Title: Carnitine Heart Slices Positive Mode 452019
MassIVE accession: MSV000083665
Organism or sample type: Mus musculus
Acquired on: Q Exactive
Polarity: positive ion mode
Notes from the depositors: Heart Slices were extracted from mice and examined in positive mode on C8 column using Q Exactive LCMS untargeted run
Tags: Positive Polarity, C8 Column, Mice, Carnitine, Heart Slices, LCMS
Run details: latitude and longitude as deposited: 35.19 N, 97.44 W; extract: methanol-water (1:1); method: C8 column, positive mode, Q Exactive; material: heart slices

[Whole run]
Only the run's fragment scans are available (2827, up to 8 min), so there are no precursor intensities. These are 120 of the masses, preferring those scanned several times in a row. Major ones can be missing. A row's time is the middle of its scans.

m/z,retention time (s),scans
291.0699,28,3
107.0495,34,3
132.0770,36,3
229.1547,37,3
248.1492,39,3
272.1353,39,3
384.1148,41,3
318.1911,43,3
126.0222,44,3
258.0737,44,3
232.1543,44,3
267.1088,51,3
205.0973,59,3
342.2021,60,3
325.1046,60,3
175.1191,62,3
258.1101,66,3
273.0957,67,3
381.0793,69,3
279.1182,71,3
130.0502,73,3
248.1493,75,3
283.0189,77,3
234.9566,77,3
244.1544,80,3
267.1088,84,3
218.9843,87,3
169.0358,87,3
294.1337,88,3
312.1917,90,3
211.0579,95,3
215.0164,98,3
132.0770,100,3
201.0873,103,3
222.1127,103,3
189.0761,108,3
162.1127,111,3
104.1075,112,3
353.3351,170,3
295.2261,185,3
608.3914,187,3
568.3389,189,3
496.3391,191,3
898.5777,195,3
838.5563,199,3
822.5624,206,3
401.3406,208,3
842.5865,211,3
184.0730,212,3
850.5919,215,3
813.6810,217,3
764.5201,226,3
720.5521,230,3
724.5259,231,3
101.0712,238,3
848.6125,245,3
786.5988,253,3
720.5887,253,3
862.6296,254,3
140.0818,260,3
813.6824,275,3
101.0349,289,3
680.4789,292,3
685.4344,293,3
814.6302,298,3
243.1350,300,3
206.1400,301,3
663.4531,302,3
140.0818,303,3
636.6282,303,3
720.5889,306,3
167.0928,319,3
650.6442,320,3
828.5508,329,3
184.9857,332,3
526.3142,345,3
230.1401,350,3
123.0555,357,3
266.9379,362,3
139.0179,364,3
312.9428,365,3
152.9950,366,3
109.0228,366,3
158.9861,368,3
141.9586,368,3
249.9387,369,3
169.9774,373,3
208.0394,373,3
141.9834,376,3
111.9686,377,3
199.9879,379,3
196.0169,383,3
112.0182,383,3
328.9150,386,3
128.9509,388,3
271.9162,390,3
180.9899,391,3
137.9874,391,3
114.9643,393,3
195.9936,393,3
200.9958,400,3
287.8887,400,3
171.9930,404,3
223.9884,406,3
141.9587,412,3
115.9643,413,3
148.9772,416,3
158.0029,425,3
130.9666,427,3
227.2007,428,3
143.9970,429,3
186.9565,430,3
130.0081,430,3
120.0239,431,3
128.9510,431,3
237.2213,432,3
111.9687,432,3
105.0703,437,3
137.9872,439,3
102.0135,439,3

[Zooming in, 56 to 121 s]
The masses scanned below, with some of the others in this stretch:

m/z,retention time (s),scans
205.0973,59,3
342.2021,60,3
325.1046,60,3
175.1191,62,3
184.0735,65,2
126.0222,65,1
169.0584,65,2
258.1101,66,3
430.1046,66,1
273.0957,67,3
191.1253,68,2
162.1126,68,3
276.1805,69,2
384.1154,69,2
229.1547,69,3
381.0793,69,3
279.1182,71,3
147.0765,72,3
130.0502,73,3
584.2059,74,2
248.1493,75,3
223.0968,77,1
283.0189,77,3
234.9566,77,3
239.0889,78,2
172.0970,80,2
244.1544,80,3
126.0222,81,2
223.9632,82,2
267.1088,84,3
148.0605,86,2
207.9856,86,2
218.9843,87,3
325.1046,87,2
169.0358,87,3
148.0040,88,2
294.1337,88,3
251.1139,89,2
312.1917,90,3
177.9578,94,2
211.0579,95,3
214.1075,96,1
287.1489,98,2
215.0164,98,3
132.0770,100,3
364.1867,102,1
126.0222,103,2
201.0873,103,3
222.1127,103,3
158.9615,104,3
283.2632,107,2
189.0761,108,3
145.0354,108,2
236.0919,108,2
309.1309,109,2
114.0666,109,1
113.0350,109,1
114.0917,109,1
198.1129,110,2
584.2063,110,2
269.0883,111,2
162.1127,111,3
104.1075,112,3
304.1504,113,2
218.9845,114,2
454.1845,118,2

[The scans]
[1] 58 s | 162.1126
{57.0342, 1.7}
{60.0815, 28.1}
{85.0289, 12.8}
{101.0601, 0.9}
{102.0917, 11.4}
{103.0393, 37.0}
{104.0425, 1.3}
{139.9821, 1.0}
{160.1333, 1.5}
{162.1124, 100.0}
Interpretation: Ion formula C7H16NO3+; adduct and structure open.
Peaks: m/z 57.0342 C3H5O+ | m/z 60.0815 C3H10N+ | m/z 85.0289 C4H5O2+ | m/z 102.0917 C5H12NO+ | m/z 103.0393 C4H7O3+ | m/z 162.1124 precursor

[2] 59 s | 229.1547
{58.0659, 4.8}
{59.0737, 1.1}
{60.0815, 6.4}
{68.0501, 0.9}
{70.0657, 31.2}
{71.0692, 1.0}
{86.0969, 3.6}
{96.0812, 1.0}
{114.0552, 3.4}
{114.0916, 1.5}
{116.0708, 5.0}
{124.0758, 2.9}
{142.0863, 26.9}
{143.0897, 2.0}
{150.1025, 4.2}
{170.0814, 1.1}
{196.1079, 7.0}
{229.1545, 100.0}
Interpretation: Ion formula C11H21N2O3+; adduct and structure open.
Peaks: m/z 58.0659 C3H8N+ | m/z 60.0815 C3H10N+ | m/z 70.0657 C4H8N+ | m/z 86.0969 C5H12N+ | m/z 114.0552 C5H8NO2+ | m/z 114.0916 C6H12NO+ | m/z 116.0708 C5H10NO2+ | m/z 124.0758 C7H10NO+ | m/z 142.0863 C7H12NO2+ | m/z 229.1545 precursor

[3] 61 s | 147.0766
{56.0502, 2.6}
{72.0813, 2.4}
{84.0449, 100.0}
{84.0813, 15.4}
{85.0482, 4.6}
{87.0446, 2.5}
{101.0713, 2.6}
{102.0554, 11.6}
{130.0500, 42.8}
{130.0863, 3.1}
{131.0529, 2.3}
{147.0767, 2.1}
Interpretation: Putatively Glutamine (C5H10N2O3, [M+H]+): N=C(O)CCC(N)C(=O)O.
Peaks: m/z 56.0502 C3H6N+ | m/z 84.0449 C4H6NO+ | m/z 101.0713 C4H9N2O+ | m/z 102.0554 C4H8NO2+ | m/z 130.0500 C5H8NO3+ | m/z 147.0767 precursor

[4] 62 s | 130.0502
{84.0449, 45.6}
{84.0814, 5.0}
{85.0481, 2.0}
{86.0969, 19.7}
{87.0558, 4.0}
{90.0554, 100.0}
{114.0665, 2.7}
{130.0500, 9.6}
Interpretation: Ion formula C5H8NO3+; adduct and structure open. Likely class: Carboxylic acids and derivatives.
Peaks: m/z 84.0449 C4H6NO+ | m/z 130.0500 precursor

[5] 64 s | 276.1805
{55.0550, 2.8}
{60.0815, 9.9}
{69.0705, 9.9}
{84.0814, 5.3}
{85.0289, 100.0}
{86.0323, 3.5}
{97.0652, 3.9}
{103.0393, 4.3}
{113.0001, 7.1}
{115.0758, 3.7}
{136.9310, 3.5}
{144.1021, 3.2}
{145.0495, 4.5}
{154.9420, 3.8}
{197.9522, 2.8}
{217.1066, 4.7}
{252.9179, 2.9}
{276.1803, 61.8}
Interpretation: CAR 6:0;O, C13H25NO5, [M+H]+; acylcarnitine by its class-specific fragments.
Peaks: m/z 60.0815 C3H10N+ | m/z 69.0705 C5H9+ | m/z 84.0814 C5H10N+ | m/z 85.0289 C4H5O2+ | m/z 103.0393 C4H7O3+ | m/z 145.0495 C6H9O4+ | m/z 217.1066 C10H17O5+ | m/z 276.1803 precursor

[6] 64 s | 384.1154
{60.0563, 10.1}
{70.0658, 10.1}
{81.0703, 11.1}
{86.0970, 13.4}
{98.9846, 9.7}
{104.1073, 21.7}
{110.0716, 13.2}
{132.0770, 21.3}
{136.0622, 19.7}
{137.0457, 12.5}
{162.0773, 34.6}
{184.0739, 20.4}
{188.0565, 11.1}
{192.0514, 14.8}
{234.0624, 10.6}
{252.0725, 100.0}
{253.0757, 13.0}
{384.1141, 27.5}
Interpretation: C14H17N5O8, seen as [M+H]+; assigned to S-N6-succinyladenosine, O=C(O)CC(Nc1ncnc2c1ncn2C1OC(CO)C(O)C1O)C(=O)O.
Structure candidates for C14H17N5O8 [M+H]+, most likely first: 92% S-N6-succinyladenosine, O=C(O)CC(Nc1ncnc2c1ncn2C1OC(CO)C(O)C1O)C(=O)O | 8% something else
Peaks: m/z 70.0658 C4H8N+ | m/z 81.0703 C6H9+ | m/z 86.0970 C5H12N+ | m/z 110.0716 C5H8N3+ | m/z 132.0770 C4H10N3O2+ | m/z 136.0622 C5H6N5+ protonated adenine | m/z 384.1141 precursor

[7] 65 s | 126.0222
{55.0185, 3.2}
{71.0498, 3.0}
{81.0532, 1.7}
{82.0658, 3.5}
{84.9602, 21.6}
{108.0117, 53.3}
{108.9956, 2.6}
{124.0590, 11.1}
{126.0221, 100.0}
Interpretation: C2H7NO3S, seen as [M+H]+; assigned to Taurine, NCCS(=O)(=O)O.
Structure candidates for C2H7NO3S [M+H]+, most likely first: 93% Taurine, NCCS(=O)(=O)O | 7% something else
Peaks: m/z 108.0117 C2H6NO2S+ | m/z 108.9956 C2H5O3S+ | m/z 126.0221 precursor

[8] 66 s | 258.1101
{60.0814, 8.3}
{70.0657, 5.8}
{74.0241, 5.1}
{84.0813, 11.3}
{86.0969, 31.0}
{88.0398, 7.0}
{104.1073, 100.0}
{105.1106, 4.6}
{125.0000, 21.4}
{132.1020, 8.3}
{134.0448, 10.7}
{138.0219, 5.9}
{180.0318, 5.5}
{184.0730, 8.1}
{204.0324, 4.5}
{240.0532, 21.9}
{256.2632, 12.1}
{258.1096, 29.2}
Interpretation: Ion formula C8H21NO6P+; adduct and structure open.
Peaks: m/z 60.0814 C3H10N+ | m/z 70.0657 C4H8N+ | m/z 74.0241 C2H4NO2+ | m/z 84.0813 C5H10N+ | m/z 86.0969 C5H12N+ | m/z 88.0398 C3H6NO2+ | m/z 104.1073 C5H14NO+ | m/z 125.0000 C2H6O4P+ | m/z 132.1020 C6H14NO2+ | m/z 184.0730 C5H15NO4P+ | m/z 258.1096 precursor

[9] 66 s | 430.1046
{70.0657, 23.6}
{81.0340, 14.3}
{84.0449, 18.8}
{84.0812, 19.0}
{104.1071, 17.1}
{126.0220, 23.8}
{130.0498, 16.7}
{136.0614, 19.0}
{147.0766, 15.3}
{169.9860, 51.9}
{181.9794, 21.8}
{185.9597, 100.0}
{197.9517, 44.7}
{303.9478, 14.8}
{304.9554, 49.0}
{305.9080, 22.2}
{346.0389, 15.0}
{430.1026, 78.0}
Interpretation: Fragments with one fitting formula: 147.0766 C5H11N2O3+, 130.0498 C5H8NO3+, 104.1071 C5H14NO+, 84.0812 C5H10N+, 84.0449 C4H6NO+, 81.0340 C5H5O+, 70.0657 C4H8N+.

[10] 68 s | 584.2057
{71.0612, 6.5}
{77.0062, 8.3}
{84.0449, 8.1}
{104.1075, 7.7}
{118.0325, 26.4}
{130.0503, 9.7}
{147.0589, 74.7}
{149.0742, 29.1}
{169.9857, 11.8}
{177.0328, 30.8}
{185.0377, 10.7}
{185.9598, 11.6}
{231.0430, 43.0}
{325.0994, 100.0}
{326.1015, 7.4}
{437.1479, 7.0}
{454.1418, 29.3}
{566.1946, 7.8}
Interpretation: Ion C21H38N5O10S2+, likely [M+H]+ of C21H37N5O10S2; structure open.
Structure candidates for C21H37N5O10S2 [M+H]+, most likely first: 23% CC(C)(CO)C(O)C(=O)NCCC(=O)NCCSSCC(NC(=O)CCC(N)C(=O)O)C(=O)NCC(=O)O (in silico) | 77% something else
Peaks: m/z 71.0612 C3H7N2+ | m/z 77.0062 C2H5OS+ | m/z 84.0449 C4H6NO+ | m/z 104.1075 C5H14NO+ | m/z 118.0325 C4H8NOS+ | m/z 130.0503 C5H8NO3+ | m/z 147.0589 C5H11N2OS+ | m/z 149.0742 C5H13N2OS+ | m/z 177.0328 C5H9N2O3S+ | m/z 185.0377 C7H9N2O2S+ | m/z 566.1946 C21H36N5O9S2+

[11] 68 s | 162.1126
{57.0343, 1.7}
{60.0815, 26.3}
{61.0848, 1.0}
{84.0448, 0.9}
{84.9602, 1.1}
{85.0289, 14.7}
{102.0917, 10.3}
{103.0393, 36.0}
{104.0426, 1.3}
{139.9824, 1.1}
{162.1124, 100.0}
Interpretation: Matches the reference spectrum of Carnitine. Formula C7H15NO3, ion [M+H]+, structure C(=O)([O-])CC(O)C[N+](C)(C)C. Stereochemistry is not determined.
Peaks: m/z 57.0343 C3H5O+ | m/z 60.0815 C3H10N+ protonated trimethylamine | m/z 85.0289 C4H5O2+ acylcarnitine marker | m/z 102.0917 C5H12NO+ | m/z 103.0393 C4H7O3+ | m/z 162.1124 precursor

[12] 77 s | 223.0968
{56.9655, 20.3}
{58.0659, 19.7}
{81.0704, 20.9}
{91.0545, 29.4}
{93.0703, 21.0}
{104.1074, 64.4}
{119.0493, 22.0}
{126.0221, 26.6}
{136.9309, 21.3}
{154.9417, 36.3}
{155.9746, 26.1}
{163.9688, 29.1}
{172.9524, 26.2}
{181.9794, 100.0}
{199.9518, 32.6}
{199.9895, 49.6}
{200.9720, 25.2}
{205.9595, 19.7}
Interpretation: Precursor loses C5H8O4 to 91.0545. Fragments with one fitting formula: 104.1074 C5H14NO+, 93.0703 C7H9+, 91.0545 C7H7+, 81.0704 C6H9+, 58.0659 C3H8N+.

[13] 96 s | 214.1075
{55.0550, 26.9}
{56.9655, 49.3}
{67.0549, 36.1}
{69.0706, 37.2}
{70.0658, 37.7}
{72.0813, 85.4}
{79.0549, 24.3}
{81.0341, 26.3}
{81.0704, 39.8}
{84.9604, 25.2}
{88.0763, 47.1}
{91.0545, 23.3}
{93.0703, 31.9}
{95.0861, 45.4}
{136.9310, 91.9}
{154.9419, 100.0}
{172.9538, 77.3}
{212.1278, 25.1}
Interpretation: Ion formula C10H16NO4+; adduct and structure open.
Peaks: m/z 55.0550 C4H7+ | m/z 67.0549 C5H7+ | m/z 69.0706 C5H9+ | m/z 79.0549 C6H7+ | m/z 81.0341 C5H5O+ | m/z 81.0704 C6H9+ | m/z 91.0545 C7H7+ | m/z 93.0703 C7H9+ | m/z 95.0861 C7H11+

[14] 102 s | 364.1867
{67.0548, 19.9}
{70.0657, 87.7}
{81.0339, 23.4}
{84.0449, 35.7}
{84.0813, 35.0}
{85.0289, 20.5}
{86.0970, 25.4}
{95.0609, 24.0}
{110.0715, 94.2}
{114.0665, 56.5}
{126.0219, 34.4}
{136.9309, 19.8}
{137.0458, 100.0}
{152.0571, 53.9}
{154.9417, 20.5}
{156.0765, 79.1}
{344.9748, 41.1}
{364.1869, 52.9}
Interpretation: Candidate ion formulas, none certain: C18H26N3O5+ 0.14. Fragments with one fitting formula: 156.0765 C6H10N3O2+, 110.0715 C5H8N3+, 95.0609 C5H7N2+, 86.0970 C5H12N+, 85.0289 C4H5O2+, 84.0813 C5H10N+, 84.0449 C4H6NO+, 81.0339 C5H5O+, 70.0657 C4H8N+, 67.0548 C5H7+.

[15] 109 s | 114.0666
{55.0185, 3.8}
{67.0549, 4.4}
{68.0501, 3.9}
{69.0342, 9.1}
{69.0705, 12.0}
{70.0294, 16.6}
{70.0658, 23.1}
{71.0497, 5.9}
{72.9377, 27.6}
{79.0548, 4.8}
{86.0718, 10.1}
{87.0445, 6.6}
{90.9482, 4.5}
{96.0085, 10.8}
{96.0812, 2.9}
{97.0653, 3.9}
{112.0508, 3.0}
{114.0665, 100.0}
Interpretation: Tentative composition C4H8N3O+. This scan alone may not settle the call.

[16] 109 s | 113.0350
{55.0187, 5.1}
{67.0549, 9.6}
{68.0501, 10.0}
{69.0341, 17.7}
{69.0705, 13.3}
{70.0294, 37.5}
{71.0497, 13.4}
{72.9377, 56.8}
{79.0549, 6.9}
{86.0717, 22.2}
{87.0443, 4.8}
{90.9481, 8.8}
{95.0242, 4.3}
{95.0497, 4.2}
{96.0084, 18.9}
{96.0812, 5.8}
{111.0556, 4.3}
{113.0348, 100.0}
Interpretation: Ion formula C4H5N2O2+; adduct and structure open.

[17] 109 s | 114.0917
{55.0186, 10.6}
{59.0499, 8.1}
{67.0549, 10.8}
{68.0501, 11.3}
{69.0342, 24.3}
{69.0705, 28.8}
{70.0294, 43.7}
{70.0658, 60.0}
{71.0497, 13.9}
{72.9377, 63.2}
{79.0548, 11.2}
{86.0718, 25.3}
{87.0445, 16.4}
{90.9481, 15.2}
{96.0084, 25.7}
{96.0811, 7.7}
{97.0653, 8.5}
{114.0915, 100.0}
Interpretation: Ion C6H12NO+, likely [M+H]+ of C6H11NO; structure open.
Structure candidates, most likely first: 27% Caprolactam, OC1=NCCCCC1 as [M+H]+ | 4% Aminocaproic acid, NCCCCCC(=O)O as [M+H-H2O]+ | 69% something else
Peaks: m/z 55.0186 C3H3O+ | m/z 59.0499 C3H7O+ | m/z 67.0549 C5H7+ | m/z 68.0501 C4H6N+ | m/z 69.0342 C4H5O+ | m/z 69.0705 C5H9+ | m/z 70.0294 C3H4NO+ | m/z 70.0658 C4H8N+ | m/z 71.0497 C4H7O+ | m/z 79.0548 C6H7+ | m/z 96.0811 C6H10N+ | m/z 97.0653 C6H9O+ | m/z 114.0915 precursor

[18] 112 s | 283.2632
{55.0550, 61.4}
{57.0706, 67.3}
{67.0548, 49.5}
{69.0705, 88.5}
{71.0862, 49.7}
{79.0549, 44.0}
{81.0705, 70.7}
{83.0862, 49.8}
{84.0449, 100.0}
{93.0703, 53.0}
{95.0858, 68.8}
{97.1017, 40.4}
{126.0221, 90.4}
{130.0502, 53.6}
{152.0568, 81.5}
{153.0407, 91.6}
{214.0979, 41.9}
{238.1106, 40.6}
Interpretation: Fragments with one fitting formula: 97.1017 C7H13+, 95.0858 C7H11+, 83.0862 C6H11+, 81.0705 C6H9+, 79.0549 C6H7+, 71.0862 C5H11+, 69.0705 C5H9+, 67.0548 C5H7+, 57.0706 C4H9+, 55.0550 C4H7+.

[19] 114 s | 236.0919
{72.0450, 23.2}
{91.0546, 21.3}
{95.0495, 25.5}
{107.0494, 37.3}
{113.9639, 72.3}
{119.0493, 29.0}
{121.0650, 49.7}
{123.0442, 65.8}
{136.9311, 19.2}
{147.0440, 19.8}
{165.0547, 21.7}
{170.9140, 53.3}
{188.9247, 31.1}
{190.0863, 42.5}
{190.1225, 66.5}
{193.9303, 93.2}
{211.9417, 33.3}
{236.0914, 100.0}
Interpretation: Precursor loses CH2O2 to 190.0863, C5H7NO3 to 107.0494. Fragments with one fitting formula: 95.0495 C6H7O+, 91.0546 C7H7+, 72.0450 C3H6NO+.

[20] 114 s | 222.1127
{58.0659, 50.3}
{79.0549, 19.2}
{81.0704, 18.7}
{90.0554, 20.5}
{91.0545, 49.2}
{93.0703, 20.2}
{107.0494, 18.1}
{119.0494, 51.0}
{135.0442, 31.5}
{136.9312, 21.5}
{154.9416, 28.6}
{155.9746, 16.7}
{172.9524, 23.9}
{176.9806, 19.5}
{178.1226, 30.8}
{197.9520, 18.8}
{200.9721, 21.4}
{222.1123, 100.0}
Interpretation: Tentative composition C12H16NO3+.
Peaks: m/z 58.0659 C3H8N+ | m/z 79.0549 C6H7+ | m/z 81.0704 C6H9+ | m/z 90.0554 C3H8NO2+ | m/z 91.0545 C7H7+ | m/z 93.0703 C7H9+ | m/z 107.0494 C7H7O+ | m/z 119.0494 C8H7O+ | m/z 135.0442 C8H7O2+ | m/z 178.1226 C11H16NO+ | m/z 222.1123 precursor

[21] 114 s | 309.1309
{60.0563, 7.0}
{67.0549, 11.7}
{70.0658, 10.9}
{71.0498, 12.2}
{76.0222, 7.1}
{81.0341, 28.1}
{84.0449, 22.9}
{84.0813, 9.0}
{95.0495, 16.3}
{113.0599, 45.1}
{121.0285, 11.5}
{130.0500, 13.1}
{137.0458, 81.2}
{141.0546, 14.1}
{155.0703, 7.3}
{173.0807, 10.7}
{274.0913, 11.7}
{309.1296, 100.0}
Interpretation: Tentative composition C11H21N2O8+. This scan alone may not settle the call.
Structure candidates, most likely first: 6% 5-N-Acetyl-2-deoxy-2,3-didehydro-neuraminic acid, CC(=O)NC1C(O)C=C(C(=O)O)OC1C(O)C(O)CO as [M+NH4]+ | 5% CC(=O)NC1C(O)CC(O)(C(=O)O)OC1C(O)C(O)CN as [M+H]+ | 89% something else
Peaks: m/z 67.0549 C5H7+ | m/z 70.0658 C4H8N+ | m/z 71.0498 C4H7O+ | m/z 81.0341 C5H5O+ | m/z 84.0449 C4H6NO+ | m/z 84.0813 C5H10N+ | m/z 95.0495 C6H7O+ | m/z 113.0599 C6H9O2+ | m/z 121.0285 C7H5O2+ | m/z 130.0500 C5H8NO3+ | m/z 137.0458 C4H9O5+ | m/z 141.0546 C7H9O3+ | m/z 155.0703 C8H11O3+ | m/z 173.0807 C8H13O4+ | m/z 309.1296 precursor

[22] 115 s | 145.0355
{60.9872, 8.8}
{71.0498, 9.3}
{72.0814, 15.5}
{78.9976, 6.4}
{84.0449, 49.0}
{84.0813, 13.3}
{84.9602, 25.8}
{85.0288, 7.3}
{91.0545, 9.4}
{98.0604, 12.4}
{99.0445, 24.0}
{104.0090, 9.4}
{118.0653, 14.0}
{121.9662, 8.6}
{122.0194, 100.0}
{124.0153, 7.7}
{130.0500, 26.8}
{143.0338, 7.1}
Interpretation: Fragments with one fitting formula: 99.0445 C5H7O2+, 85.0288 C4H5O2+, 84.0449 C4H6NO+.

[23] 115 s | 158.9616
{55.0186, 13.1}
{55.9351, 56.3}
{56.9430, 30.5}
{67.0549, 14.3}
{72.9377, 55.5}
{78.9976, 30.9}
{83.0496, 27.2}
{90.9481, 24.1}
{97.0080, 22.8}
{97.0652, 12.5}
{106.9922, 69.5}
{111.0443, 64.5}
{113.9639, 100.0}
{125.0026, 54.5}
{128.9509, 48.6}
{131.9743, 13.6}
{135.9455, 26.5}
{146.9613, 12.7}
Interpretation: Reads as salt cluster ion.

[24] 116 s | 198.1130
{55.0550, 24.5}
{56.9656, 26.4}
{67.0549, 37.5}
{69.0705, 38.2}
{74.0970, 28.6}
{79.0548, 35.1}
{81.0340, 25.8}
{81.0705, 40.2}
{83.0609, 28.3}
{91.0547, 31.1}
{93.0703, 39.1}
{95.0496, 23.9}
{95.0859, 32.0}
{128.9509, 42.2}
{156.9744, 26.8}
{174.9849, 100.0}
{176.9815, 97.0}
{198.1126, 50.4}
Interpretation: Tentative composition C10H16NO3+. This scan alone may not settle the call.
Peaks: m/z 55.0550 C4H7+ | m/z 67.0549 C5H7+ | m/z 69.0705 C5H9+ | m/z 74.0970 C4H12N+ | m/z 79.0548 C6H7+ | m/z 81.0340 C5H5O+ | m/z 81.0705 C6H9+ | m/z 91.0547 C7H7+ | m/z 93.0703 C7H9+ | m/z 95.0496 C6H7O+ | m/z 95.0859 C7H11+ | m/z 198.1126 precursor

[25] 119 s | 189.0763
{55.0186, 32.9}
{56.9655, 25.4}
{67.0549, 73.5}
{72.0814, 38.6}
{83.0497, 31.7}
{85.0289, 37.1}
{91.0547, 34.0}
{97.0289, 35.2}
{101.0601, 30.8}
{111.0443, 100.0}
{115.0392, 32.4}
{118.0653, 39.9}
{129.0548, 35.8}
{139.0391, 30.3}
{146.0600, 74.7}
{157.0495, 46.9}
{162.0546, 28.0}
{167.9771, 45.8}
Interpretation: Precursor loses C2H4O2 to 129.0548. Fragments with one fitting formula: 118.0653 C8H8N+, 115.0392 C5H7O3+, 97.0289 C5H5O2+, 85.0289 C4H5O2+, 83.0497 C5H7O+, 67.0549 C5H7+, 55.0186 C3H3O+.

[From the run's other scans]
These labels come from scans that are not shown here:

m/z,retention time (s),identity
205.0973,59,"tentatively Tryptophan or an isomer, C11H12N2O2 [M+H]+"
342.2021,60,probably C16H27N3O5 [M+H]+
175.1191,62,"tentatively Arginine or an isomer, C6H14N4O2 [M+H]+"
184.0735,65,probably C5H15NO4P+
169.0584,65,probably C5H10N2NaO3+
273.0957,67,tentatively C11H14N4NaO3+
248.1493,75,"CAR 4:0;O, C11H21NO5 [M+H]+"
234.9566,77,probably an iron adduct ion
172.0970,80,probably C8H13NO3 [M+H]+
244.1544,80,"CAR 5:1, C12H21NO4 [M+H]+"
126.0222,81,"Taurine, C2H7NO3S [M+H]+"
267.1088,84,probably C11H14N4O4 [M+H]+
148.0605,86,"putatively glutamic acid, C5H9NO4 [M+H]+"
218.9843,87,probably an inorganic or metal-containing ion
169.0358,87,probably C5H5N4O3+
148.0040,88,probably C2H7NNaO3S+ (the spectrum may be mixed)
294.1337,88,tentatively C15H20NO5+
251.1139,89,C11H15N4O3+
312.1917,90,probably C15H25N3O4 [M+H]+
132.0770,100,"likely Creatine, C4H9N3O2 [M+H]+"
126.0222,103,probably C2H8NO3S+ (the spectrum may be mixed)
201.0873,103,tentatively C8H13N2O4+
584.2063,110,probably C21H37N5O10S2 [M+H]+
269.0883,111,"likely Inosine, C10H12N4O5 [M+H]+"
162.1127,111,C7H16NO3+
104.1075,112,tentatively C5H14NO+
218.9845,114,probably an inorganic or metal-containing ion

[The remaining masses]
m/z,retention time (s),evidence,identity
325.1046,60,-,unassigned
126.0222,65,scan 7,"Taurine, C2H7NO3S [M+H]+"
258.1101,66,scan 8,C8H21NO6P+
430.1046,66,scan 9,unassigned
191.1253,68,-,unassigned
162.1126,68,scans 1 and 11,"putatively Carnitine, C7H15NO3 [M+H]+"
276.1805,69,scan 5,"CAR 6:0;O, C13H25NO5 [M+H]+"
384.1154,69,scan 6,"S-N6-succinyladenosine, C14H17N5O8 [M+H]+"
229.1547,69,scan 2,C11H21N2O3+
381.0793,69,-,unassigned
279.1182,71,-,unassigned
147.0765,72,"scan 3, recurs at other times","putatively Glutamine, C5H10N2O3 [M+H]+ (perhaps background, or a peak's tail)"
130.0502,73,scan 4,C5H8NO3+
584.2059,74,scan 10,probably C21H37N5O10S2 [M+H]+
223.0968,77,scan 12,unassigned
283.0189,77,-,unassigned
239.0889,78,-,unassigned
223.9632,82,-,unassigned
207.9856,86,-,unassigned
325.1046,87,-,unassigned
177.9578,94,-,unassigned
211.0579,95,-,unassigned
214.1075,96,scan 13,C10H16NO4+
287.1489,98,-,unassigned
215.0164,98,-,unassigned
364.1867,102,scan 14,unassigned
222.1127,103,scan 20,tentatively C12H16NO3+
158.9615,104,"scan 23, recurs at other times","probably a salt cluster ion (perhaps background, or a peak's tail)"
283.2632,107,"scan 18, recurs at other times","unassigned (perhaps background, or a peak's tail)"
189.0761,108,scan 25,unassigned
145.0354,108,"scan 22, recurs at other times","unassigned (perhaps background, or a peak's tail)"
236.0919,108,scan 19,unassigned
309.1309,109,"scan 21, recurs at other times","tentatively C11H21N2O8+ (perhaps background, or a peak's tail)"
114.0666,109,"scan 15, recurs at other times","tentatively C4H8N3O+ (perhaps background, or a peak's tail)"
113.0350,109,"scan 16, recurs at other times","probably C4H5N2O2+ (perhaps background, or a peak's tail)"
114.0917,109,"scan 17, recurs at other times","probably C6H11NO [M+H]+ (perhaps background, or a peak's tail)"
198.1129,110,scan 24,tentatively C10H16NO3+
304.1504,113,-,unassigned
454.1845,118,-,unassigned